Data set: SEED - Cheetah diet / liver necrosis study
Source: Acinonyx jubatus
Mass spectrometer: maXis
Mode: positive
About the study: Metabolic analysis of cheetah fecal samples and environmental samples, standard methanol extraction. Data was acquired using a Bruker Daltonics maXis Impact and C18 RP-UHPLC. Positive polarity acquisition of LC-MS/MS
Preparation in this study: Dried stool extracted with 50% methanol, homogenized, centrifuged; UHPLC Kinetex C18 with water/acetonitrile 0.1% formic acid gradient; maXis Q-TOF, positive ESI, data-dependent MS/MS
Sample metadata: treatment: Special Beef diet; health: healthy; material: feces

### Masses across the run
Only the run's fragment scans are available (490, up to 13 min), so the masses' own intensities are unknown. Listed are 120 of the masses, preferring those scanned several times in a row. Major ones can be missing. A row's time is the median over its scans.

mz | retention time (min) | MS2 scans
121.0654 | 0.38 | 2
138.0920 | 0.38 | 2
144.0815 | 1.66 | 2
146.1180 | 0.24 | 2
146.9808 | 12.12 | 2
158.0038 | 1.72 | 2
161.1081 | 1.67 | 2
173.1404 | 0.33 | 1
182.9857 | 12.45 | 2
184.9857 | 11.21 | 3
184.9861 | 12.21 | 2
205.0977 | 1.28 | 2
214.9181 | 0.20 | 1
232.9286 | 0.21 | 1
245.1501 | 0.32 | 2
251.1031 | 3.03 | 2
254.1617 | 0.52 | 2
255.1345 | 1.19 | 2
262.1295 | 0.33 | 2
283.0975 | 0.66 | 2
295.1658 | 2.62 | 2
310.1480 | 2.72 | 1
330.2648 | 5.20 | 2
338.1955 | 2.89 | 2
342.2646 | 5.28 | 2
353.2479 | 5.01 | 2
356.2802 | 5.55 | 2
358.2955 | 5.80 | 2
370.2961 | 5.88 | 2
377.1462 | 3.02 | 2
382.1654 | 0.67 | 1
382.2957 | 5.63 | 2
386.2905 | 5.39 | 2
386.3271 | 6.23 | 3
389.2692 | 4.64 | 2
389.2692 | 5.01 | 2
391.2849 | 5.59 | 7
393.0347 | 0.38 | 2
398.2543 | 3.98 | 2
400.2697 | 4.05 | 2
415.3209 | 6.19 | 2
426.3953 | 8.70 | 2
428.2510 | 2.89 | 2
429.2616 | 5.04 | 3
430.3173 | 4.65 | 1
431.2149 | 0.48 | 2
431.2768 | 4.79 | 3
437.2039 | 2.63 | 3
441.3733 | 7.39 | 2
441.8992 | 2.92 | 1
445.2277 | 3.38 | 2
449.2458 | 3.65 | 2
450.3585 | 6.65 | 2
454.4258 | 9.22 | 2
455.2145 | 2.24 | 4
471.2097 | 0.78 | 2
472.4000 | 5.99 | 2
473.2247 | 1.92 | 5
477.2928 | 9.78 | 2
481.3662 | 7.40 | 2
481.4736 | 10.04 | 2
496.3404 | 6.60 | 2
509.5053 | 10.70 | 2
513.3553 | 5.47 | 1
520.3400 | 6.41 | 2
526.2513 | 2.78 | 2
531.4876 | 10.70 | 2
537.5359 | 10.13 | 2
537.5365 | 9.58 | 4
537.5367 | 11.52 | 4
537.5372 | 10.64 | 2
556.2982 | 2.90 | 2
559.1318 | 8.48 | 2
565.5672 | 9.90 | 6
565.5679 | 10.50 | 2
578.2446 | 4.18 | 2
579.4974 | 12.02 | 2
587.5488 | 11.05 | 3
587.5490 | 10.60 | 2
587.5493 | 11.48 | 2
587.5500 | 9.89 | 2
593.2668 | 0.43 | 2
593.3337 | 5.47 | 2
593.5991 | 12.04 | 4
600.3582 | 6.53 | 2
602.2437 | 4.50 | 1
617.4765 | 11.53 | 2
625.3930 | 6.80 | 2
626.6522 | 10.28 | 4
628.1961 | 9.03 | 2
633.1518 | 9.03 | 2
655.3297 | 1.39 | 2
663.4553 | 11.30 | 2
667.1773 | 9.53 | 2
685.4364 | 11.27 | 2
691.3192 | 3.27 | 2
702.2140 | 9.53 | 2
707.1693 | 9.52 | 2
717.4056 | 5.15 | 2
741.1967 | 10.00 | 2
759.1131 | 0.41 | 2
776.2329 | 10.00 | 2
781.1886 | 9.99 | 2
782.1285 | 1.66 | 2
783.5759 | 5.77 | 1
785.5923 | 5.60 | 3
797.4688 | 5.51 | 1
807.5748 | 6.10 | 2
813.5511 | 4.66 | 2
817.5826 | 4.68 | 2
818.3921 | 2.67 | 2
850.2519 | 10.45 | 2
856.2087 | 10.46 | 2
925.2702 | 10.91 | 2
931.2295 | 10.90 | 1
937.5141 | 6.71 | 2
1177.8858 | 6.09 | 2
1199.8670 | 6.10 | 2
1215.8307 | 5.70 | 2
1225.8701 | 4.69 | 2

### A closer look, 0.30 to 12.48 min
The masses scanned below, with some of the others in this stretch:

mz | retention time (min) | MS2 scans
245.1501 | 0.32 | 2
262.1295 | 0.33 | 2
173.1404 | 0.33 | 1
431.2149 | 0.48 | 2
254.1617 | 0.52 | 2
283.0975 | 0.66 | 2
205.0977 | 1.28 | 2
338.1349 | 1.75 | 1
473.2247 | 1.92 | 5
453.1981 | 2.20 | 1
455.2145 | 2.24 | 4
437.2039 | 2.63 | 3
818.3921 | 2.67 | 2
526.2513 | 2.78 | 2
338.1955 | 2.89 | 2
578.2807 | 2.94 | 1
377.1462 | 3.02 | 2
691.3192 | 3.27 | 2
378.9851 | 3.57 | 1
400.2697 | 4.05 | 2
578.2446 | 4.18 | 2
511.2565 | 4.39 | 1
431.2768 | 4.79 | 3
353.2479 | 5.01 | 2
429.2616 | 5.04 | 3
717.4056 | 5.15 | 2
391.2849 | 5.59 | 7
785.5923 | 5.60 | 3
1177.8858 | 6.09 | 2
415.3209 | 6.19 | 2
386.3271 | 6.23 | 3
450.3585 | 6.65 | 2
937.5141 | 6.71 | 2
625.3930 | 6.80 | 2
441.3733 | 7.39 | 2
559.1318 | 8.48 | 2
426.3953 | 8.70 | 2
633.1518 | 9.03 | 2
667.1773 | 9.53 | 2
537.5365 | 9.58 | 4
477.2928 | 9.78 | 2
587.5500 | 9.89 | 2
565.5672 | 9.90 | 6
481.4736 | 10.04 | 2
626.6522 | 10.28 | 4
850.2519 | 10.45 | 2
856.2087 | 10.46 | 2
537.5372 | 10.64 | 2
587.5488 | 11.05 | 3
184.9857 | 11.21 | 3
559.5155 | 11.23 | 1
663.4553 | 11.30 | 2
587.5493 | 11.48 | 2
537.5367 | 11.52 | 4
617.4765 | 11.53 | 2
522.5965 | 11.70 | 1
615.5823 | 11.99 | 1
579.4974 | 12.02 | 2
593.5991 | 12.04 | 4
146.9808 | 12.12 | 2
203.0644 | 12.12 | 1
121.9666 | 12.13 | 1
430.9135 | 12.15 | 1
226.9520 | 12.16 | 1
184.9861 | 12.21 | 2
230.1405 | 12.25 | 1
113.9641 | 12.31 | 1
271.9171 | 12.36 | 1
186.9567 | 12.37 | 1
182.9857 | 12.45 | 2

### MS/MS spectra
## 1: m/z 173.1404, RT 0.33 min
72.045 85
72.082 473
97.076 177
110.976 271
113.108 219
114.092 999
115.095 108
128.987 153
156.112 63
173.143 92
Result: Likely formula C7H16N4O ([M+H]+, ion C7H17N4O+).
Peak assignments: 114.092 C6H12NO+ (CH5N3 lost); 113.108 C6H13N2+ (CH4N2O lost); 97.076 C5H9N2+ (C2H8N2O lost); 72.082 C4H10N+; 72.045 C3H6NO+
Chance of each structure for C7H16N4O [M+H]+: 28% Acetylagmatine, CC(=O)NCCCCNC(=N)N; 72% other

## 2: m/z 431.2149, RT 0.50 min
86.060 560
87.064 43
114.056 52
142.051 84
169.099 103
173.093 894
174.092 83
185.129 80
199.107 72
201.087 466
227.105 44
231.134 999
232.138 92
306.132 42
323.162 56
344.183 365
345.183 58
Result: Likely formula C18H30N4O8 ([M+H]+, ion C18H31N4O8+).
Peak assignments: 344.183 C15H26N3O6+ (C3H5NO2 lost); 323.162 C16H23N2O5+; 231.134 C10H19N2O4+; 201.087 C8H13N2O4+; 185.129 C9H17N2O2+; 174.092 C11H12NO+; 173.093 C7H13N2O3+; 142.051 C6H8NO3+; 114.056 C5H8NO2+; 86.060 C4H8NO+
Chance of each structure for C18H30N4O8 [M+H]+: 20% CC(C)C(NC(=O)C1CC(O)CN1C(=O)C1CC(O)CN1C(=O)C(N)CO)C(=O)O (in silico); 80% other

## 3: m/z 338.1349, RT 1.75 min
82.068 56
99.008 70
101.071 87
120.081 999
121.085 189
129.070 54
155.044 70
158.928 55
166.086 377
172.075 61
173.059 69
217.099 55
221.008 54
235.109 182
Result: Ion formula C15H20N3O6+; adduct and structure open.
Peak assignments: 235.109 C12H15N2O3+; 217.099 C12H13N2O2+; 166.086 C9H12NO2+; 129.070 C10H9+; 120.081 C8H10N+; 101.071 C4H9N2O+; 99.008 C4H3O3+

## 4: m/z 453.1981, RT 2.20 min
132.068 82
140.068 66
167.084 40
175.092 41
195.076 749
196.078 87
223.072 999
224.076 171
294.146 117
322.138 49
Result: Best ion formula, uncertain: C20H29N4O8+.
Peak assignments: 294.146 C14H20N3O4+; 223.072 C10H11N2O4+

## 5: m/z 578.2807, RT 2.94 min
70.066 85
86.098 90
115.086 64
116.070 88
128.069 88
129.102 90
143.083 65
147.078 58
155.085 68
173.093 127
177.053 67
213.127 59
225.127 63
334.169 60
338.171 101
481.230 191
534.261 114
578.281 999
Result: Likely formula C25H41N5O9 ([M+Na]+, ion C25H41N5NaO9+). This ion alone may not settle the call.
Peak assignments: 578.281 precursor; 338.171 C14H25N3NaO5+; 225.127 C14H18NaO+; 213.127 C13H15N3+•; 177.053 C8H10NaO3+; 173.093 C7H13N2O3+; 128.069 C4H11NNaO2+; 116.070 C5H10NO2+; 86.098 C5H12N+; 70.066 C4H8N+

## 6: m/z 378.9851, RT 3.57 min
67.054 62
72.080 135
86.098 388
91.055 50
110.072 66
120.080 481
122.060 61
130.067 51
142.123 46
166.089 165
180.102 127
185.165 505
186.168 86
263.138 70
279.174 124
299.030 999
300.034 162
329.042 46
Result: Mass differences fit SO3 to 299.030. Low-mass fragments fit 122.060 C7H8NO+, 110.072 C5H8N3+, 72.080 C4H10N+, 67.054 C5H7+. No formula scored well. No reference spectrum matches.

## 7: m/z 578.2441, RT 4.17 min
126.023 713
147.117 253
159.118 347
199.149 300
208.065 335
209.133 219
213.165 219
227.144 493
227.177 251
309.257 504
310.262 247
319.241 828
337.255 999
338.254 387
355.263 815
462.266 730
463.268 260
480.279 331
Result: Ion formula C26H44NO9S2+; adduct and structure open. Class: Steroids and steroid derivatives.
Peak assignments: 480.279 C26H42NO5S+ (H2O4S lost); 355.263 C24H35O2+; 337.255 C24H33O+; 227.144 C16H19O+; 213.165 C16H21+; 209.133 C16H17+; 208.065 C7H14NO4S+; 199.149 C15H19+; 159.118 C12H15+; 147.117 C11H15+; 126.023 C2H8NO3S+

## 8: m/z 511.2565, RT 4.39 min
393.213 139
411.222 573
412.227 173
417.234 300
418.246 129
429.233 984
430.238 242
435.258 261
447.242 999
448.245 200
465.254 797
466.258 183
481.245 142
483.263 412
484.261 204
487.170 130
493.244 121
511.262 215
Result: Mass differences fit CO to 483.263, CH2O2 to 465.254, CH2O2 + H2O to 447.242. No formula scored well. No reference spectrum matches.

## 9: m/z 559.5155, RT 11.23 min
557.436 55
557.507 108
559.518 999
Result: Reads as inorganic or metal-containing ion. A better scan would help confirm this.

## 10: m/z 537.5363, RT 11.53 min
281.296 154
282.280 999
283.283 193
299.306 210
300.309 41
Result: [M+H]+ of C34H68N2O2; a weak lead is N-[2-(hexadecanoylamino)ethyl]hexadecanamide, CCCCCCCCCCCCCCCC(=O)NCCNC(=O)CCCCCCCCCCCCCCC or something close to it.
Peak assignments: 299.306 C18H39N2O+; 282.280 C18H36NO+; 281.296 C18H37N2+

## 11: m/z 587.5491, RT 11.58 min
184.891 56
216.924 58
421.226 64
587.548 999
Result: Reads as inorganic or metal-containing ion. A better scan would help confirm this.

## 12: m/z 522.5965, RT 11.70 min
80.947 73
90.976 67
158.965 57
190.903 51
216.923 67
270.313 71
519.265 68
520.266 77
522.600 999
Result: Best ion formula, uncertain: C36H76N+. A better scan would help confirm this.

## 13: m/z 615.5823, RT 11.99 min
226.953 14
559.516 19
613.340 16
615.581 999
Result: Ion formula C38H76N2NaO2+; adduct and structure open. This ion alone may not settle the call.

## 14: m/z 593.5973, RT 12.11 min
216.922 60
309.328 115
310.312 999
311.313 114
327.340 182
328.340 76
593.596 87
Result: Ranked ion formulas (unconfirmed): C38H77N2O2+, score 0.10. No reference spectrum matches.

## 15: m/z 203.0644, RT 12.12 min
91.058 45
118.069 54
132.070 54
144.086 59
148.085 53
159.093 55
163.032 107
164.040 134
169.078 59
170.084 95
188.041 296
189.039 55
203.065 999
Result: Ion formula C11H11N2S+; adduct and structure open. A better scan would help confirm this.
Peak assignments: 203.065 precursor; 188.041 C10H8N2S+•; 170.084 C11H10N2+•; 164.040 C8H8N2S+•; 163.032 C8H7N2S+ (C3H4 lost); 159.093 C10H11N2+ (CS lost)
Chance of each structure: 4% 1,6-dimethyl-[1,3]thiazolo[3,2-a]benzimidazole, Cc1ccc2c(c1)nc1scc(C)n12 as [M+H]+; 3% 1,4-dimethyl-[1,3]thiazolo[3,2-a]benzimidazol-4-ium, Cc1csc2n1c1ccccc1[n+]2C as [M]+; 3% 3-methyl-4H-[1,3]thiazino[3,2-a]benzimidazole, CC1=CSc2nc3ccccc3n2C1 as [M+H]+; 90% other

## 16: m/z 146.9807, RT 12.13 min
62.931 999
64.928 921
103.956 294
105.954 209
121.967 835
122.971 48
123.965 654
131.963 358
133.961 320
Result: Reads as inorganic or metal-containing ion.

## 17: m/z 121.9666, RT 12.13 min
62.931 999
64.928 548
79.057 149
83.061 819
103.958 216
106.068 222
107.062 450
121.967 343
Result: Reads as inorganic or metal-containing ion. A better scan would help confirm this.

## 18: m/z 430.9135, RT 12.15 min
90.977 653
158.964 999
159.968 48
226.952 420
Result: Reads as salt cluster ion.

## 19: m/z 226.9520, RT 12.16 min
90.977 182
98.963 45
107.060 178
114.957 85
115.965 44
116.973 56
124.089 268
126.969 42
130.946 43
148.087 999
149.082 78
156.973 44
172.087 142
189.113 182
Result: Reads as salt cluster ion. A better scan would help confirm this.

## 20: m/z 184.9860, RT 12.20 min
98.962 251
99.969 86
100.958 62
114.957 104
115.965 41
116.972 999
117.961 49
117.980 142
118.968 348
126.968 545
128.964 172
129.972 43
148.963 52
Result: Reads as inorganic or metal-containing ion.

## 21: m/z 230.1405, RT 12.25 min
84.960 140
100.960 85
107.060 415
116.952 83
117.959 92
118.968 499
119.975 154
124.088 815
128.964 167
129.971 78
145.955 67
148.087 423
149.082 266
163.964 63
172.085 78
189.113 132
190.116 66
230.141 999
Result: Best ion formula, uncertain: C12H16N5+. A better scan would help confirm this.
Peak assignments: 230.141 precursor; 149.082 C7H9N4+ (C5H7N lost); 148.087 C8H10N3+ (C4H6N2 lost); 124.088 C6H10N3+; 107.060 C6H7N2+

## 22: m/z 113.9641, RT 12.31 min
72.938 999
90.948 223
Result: Reads as inorganic or metal-containing ion.

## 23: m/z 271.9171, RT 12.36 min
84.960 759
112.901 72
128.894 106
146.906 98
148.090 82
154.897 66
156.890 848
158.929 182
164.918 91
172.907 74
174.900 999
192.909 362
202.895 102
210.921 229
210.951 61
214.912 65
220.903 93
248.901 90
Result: Reads as inorganic or metal-containing ion.

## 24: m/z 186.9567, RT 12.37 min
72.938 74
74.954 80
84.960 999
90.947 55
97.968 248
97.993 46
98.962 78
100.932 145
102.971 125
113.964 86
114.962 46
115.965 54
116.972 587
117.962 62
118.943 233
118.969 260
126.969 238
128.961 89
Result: Reads as inorganic or metal-containing ion.

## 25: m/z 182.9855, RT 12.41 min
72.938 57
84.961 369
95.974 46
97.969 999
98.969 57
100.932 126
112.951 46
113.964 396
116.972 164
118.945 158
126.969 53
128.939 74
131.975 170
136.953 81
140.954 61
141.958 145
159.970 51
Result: Reads as inorganic or metal-containing ion.

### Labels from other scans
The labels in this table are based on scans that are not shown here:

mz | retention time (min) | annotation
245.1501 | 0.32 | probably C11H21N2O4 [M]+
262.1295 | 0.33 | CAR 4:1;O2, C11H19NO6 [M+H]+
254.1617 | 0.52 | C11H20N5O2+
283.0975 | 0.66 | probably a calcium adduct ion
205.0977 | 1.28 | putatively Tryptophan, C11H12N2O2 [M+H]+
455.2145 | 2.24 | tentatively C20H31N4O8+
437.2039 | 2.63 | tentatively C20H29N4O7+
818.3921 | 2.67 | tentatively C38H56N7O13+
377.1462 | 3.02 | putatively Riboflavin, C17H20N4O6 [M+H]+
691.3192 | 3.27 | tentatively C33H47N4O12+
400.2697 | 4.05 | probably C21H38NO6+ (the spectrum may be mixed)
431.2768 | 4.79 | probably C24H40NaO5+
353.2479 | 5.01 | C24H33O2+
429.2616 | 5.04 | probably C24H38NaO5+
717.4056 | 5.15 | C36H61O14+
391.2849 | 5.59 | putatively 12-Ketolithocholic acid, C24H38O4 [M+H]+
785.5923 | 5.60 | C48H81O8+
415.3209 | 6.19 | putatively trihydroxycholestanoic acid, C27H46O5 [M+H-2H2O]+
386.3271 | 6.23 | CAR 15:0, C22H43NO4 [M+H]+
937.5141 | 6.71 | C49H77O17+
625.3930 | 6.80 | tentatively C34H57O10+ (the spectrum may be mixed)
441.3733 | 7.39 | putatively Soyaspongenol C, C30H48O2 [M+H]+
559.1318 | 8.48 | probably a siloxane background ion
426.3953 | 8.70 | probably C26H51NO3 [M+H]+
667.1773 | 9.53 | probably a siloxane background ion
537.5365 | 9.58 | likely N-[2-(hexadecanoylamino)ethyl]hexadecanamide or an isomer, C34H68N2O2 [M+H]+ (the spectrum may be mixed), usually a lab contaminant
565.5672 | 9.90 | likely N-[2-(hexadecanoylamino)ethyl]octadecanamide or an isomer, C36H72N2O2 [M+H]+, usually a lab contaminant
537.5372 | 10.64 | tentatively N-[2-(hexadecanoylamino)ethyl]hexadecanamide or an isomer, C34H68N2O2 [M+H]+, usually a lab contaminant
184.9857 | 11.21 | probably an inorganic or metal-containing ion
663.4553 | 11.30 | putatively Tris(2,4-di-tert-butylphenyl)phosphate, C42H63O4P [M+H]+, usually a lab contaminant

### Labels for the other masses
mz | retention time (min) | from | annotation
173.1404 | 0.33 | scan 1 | probably C7H16N4O [M+H]+
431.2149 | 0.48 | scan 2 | probably C18H30N4O8 [M+H]+
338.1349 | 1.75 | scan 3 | C15H20N3O6+
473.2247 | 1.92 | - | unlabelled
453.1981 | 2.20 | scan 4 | tentatively C20H29N4O8+
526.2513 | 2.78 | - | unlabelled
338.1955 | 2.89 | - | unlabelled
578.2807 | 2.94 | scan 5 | probably C25H41N5O9 [M+Na]+
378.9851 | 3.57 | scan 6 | unlabelled
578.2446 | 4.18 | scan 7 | C26H44NO9S2+
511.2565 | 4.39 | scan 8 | unlabelled
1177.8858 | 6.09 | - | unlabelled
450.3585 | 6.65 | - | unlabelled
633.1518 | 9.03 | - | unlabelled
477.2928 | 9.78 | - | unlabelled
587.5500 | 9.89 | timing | probably [M+Na]+ of the molecule that gives 565.5672 (likely N-[2-(hexadecanoylamino)ethyl]octadecanamide or an isomer), usually a lab contaminant
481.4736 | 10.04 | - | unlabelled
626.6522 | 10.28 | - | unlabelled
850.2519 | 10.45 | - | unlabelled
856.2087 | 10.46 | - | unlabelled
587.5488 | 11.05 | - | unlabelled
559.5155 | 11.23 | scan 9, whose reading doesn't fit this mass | unlabelled
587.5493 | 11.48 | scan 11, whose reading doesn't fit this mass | unlabelled
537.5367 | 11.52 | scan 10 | tentatively N-[2-(hexadecanoylamino)ethyl]hexadecanamide or an isomer, C34H68N2O2 [M+H]+, usually a lab contaminant
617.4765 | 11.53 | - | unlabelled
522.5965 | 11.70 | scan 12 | tentatively C36H76N+
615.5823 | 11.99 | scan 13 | probably C38H76N2NaO2+
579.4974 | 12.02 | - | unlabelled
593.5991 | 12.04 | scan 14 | unlabelled
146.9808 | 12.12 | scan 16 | probably an inorganic or metal-containing ion
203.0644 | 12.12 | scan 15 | probably C11H11N2S+
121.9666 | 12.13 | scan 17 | probably an inorganic or metal-containing ion
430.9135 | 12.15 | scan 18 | probably a salt cluster ion
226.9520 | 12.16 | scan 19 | probably a salt cluster ion
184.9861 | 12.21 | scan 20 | probably an inorganic or metal-containing ion
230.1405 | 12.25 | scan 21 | tentatively C12H16N5+
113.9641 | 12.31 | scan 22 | probably an inorganic or metal-containing ion
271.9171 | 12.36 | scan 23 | probably an inorganic or metal-containing ion
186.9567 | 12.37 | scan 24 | probably an inorganic or metal-containing ion
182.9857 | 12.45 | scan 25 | probably an inorganic or metal-containing ion

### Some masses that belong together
- At 9.90 min, 2 masses probably come from one molecule, likely N-[2-(hexadecanoylamino)ethyl]octadecanamide or an isomer (C36H72N2O2), usually a lab contaminant: 565.5672 [M+H]+ and 587.5500 [M+Na]+.